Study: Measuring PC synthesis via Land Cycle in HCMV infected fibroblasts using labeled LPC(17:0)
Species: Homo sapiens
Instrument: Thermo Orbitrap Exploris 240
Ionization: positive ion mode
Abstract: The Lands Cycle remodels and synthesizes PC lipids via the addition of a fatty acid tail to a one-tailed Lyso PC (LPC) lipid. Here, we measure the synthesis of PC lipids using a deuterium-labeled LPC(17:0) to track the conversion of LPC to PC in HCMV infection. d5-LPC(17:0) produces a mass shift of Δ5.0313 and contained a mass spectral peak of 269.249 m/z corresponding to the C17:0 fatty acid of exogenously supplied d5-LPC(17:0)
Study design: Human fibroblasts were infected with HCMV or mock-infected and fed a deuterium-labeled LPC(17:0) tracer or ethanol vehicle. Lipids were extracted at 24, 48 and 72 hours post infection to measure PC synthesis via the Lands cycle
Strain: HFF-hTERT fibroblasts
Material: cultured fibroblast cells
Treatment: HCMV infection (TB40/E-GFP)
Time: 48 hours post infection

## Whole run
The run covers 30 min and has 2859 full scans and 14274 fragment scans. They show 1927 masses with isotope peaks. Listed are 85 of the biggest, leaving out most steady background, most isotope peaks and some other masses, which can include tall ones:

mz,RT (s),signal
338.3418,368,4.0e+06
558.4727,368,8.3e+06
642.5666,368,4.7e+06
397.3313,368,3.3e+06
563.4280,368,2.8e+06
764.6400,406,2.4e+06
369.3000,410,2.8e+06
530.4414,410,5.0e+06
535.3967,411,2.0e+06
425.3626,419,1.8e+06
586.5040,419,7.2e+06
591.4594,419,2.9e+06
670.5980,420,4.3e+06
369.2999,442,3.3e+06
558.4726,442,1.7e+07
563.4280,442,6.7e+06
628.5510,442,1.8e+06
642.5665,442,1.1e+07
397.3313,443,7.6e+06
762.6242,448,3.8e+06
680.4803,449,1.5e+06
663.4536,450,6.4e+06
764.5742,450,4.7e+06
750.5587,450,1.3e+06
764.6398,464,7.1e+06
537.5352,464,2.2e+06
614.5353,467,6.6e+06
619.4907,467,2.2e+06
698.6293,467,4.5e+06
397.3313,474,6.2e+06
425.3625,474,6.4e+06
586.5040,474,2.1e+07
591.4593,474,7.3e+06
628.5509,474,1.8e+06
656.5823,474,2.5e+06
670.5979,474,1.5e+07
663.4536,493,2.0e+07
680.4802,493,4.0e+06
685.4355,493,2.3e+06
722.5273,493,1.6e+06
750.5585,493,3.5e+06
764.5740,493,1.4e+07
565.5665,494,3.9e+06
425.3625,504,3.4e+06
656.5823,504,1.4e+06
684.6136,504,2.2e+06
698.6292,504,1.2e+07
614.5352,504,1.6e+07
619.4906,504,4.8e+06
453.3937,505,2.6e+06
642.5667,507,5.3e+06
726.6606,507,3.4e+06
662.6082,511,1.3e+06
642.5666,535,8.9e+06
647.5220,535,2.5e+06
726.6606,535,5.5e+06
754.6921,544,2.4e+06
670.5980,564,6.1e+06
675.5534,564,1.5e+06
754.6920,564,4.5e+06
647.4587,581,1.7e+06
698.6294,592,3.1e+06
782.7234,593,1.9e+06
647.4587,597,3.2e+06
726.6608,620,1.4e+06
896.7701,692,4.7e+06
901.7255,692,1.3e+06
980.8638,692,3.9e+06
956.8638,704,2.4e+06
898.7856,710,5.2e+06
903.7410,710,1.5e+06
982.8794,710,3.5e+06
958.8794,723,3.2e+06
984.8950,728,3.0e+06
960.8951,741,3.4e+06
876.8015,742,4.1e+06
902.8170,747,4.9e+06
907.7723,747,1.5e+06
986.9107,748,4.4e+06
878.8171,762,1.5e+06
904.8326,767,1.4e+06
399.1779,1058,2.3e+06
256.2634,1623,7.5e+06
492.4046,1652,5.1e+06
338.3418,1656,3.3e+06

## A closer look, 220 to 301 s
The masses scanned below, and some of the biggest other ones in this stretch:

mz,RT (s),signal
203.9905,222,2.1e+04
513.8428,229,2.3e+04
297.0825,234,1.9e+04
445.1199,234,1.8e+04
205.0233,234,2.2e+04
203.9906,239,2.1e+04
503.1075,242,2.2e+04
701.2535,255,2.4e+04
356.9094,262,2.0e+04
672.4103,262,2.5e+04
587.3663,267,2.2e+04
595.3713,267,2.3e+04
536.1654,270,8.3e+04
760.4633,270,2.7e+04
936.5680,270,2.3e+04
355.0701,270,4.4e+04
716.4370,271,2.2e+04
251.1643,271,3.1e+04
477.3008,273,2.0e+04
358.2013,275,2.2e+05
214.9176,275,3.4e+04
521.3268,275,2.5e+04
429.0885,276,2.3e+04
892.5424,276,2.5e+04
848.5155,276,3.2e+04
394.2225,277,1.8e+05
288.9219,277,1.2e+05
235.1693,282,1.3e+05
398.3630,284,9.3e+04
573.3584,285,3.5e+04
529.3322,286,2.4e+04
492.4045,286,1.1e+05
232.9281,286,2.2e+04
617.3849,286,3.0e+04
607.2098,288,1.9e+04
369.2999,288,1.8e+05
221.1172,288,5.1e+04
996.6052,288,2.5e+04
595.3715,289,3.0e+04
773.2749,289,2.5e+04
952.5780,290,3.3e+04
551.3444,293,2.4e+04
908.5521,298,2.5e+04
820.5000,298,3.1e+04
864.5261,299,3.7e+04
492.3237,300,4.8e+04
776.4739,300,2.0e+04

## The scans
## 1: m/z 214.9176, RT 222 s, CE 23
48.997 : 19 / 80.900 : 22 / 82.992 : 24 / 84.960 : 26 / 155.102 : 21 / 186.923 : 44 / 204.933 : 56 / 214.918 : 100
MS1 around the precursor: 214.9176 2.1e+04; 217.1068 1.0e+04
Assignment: Reads as inorganic or metal-containing ion. (p = 0.65)

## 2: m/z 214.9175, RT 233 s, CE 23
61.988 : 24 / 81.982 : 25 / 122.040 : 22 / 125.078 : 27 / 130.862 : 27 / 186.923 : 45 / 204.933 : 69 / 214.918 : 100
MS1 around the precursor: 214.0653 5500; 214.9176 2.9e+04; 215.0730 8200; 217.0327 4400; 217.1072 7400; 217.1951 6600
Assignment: Reads as inorganic or metal-containing ion. (p = 0.65)

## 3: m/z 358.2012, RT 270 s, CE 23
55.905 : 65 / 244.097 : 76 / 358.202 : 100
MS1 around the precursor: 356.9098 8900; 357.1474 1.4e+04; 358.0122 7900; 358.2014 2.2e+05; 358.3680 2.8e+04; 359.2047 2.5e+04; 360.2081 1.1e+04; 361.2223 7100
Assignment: Ion formula probably C21H28NO4+. This scan alone may not settle the call. (p = 0.83).
Peak formulas, by exact mass: 244.097 C14H14NO3+; 358.202 C21H28NO4+ precursor

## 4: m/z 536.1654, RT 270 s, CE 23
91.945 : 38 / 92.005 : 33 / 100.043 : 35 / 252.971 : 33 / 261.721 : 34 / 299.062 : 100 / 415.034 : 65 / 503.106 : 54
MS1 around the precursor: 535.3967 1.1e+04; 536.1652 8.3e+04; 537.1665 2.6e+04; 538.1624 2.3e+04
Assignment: Reads as siloxane background ion. This scan alone may not settle the call. (p = 0.93)

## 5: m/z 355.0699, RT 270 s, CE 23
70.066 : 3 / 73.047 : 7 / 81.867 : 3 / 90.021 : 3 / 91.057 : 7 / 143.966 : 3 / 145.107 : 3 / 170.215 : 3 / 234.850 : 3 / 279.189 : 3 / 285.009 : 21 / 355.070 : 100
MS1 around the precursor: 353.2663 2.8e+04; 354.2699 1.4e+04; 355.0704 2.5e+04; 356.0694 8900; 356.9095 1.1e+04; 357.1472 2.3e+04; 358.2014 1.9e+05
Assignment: Reads as siloxane background ion. (p = 0.95)

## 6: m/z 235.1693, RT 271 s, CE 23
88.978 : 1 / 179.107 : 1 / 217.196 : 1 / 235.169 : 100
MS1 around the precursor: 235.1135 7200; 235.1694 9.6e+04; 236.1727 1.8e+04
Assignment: Ion formula probably C15H23O2+. This scan alone may not settle the call.

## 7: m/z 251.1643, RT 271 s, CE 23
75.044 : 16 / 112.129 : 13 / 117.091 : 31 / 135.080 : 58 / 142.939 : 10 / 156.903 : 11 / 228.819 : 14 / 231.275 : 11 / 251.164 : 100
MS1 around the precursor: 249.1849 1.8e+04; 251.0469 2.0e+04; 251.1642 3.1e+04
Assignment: Ion formula C15H23O3+; adduct and structure open. (p = 1.00).
Peak formulas, by exact mass: 75.044 C3H7O2+; 117.091 C6H13O2+; 135.080 C9H11O+; 251.164 C15H23O3+ precursor

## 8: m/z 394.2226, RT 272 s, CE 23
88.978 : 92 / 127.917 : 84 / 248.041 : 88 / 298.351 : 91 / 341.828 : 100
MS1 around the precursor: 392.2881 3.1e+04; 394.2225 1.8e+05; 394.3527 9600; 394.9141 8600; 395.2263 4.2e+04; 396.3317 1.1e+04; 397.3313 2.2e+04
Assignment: Ion formula probably C21H32NO6+. This scan alone may not settle the call. Some main peaks are unassigned, so the spectrum may be mixed.

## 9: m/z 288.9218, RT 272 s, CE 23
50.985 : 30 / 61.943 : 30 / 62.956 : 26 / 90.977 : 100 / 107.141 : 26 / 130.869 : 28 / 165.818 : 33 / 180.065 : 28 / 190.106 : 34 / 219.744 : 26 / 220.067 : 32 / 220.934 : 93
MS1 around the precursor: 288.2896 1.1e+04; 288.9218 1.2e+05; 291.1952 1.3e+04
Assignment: Reads as inorganic or metal-containing ion. (p = 0.65)

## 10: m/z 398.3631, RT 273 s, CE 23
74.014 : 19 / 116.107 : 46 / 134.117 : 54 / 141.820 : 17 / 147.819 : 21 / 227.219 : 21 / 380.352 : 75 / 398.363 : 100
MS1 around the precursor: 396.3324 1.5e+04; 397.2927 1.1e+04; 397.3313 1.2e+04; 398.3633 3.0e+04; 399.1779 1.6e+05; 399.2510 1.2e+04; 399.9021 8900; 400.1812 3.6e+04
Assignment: Ion C24H48NO3+, likely [M+H]+ of C24H47NO3; structure open. (p = 0.85). Likely class: Fatty Acyls.
Peak formulas, by exact mass: 116.107 C6H14NO+; 134.117 C6H16NO2+; 380.352 C24H46NO2+ (loss of H2O); 398.363 C24H48NO3+ precursor

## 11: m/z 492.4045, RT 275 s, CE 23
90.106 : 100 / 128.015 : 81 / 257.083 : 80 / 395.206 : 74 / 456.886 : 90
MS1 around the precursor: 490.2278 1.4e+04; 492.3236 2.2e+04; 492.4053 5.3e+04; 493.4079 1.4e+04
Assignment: Ion formula probably C30H54NO4+. This scan alone may not settle the call. Some main peaks are unassigned, so the spectrum may be mixed.

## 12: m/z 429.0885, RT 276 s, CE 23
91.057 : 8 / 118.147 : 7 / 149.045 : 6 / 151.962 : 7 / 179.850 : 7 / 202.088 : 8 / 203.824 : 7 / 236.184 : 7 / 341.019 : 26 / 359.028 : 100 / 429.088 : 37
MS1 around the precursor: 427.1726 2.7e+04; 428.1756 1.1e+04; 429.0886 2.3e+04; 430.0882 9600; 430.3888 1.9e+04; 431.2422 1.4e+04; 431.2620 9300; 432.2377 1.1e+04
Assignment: Reads as siloxane background ion. (p = 0.95)

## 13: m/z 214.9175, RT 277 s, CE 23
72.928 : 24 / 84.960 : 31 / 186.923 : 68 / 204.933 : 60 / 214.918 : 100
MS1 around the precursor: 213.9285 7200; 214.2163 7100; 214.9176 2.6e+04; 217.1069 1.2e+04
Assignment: Reads as inorganic or metal-containing ion. (p = 0.65)

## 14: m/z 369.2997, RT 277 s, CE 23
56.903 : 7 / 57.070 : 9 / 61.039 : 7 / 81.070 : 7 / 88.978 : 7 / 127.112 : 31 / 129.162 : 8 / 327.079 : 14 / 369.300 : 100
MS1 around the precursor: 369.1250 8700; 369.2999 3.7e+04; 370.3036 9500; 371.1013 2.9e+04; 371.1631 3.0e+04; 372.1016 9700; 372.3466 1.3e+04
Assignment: Ion formula probably C22H41O4+.
Peak formulas, by exact mass: 57.070 C4H9+; 81.070 C6H9+; 127.112 C8H15O+; 369.300 C22H41O4+ precursor

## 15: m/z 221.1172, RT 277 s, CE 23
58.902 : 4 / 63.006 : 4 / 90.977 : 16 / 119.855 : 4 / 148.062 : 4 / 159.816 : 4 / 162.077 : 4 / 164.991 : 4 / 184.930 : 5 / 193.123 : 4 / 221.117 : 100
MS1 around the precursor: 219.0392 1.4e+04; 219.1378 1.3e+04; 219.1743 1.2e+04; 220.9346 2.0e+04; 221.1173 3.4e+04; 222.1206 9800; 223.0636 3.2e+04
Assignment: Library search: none. Formula: undetermined. Losses from the precursor: CO to 193.123.

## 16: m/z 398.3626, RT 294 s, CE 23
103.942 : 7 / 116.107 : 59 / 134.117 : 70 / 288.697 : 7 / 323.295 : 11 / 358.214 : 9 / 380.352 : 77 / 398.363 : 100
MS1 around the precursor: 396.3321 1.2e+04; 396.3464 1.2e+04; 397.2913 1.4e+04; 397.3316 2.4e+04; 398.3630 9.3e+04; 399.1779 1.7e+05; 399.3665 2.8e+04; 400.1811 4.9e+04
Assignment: Tentatively the lipid FA 18:1 amide of diisopropanolamine (C24H47NO3, [M+H]+). (p = 0.62).
Peak formulas, by exact mass: 116.107 C6H14NO+; 134.117 C6H16NO2+; 323.295 C21H39O2+ (loss of C3H9NO); 380.352 C24H46NO2+ (loss of H2O); 398.363 C24H48NO3+ precursor

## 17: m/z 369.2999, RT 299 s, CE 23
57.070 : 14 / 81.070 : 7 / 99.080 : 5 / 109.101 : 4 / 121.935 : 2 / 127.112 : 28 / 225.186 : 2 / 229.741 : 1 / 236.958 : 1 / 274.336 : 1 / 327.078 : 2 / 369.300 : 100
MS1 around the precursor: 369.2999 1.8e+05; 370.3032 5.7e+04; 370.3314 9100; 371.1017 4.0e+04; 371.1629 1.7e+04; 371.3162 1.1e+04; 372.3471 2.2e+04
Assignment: Ion formula probably C22H41O4+.
Peak formulas, by exact mass: 57.070 C4H9+; 81.070 C6H9+; 99.080 C6H11O+; 109.101 C8H13+; 127.112 C8H15O+; 369.300 C22H41O4+ precursor

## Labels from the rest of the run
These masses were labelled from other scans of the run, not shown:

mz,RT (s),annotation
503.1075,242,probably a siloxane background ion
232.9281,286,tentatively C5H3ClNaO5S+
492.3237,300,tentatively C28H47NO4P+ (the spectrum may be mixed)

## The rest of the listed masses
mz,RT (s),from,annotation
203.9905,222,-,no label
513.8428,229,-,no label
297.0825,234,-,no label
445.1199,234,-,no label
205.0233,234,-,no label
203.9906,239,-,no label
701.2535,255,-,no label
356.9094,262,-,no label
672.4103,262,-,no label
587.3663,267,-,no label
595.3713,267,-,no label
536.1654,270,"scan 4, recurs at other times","probably a siloxane background ion (perhaps background, or a peak's tail)"
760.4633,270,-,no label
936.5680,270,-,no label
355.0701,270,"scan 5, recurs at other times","probably a siloxane background ion (perhaps background, or a peak's tail)"
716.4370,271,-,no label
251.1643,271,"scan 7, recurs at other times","C15H23O3+ (perhaps background, or a peak's tail)"
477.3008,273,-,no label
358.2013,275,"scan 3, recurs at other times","tentatively C21H28NO4+ (perhaps background, or a peak's tail)"
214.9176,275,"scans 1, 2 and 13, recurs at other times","probably an inorganic or metal-containing ion (perhaps background, or a peak's tail)"
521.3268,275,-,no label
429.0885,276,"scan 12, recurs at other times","probably a siloxane background ion (perhaps background, or a peak's tail)"
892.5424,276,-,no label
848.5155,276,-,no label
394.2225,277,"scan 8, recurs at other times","tentatively C21H32NO6+ (the spectrum may be mixed) (perhaps background, or a peak's tail)"
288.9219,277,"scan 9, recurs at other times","probably an inorganic or metal-containing ion (perhaps background, or a peak's tail)"
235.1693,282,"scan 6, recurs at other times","tentatively C15H23O2+ (perhaps background, or a peak's tail)"
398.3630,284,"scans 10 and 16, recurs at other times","tentatively FA 18:1 amide of diisopropanolamine, C24H47NO3 [M+H]+, usually a lab contaminant (perhaps background, or a peak's tail)"
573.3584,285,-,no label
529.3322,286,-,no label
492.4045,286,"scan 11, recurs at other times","tentatively C30H54NO4+ (the spectrum may be mixed) (perhaps background, or a peak's tail)"
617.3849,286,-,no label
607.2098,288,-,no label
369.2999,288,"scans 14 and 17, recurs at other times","tentatively C22H41O4+ (perhaps background, or a peak's tail)"
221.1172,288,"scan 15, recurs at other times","no label (perhaps background, or a peak's tail)"
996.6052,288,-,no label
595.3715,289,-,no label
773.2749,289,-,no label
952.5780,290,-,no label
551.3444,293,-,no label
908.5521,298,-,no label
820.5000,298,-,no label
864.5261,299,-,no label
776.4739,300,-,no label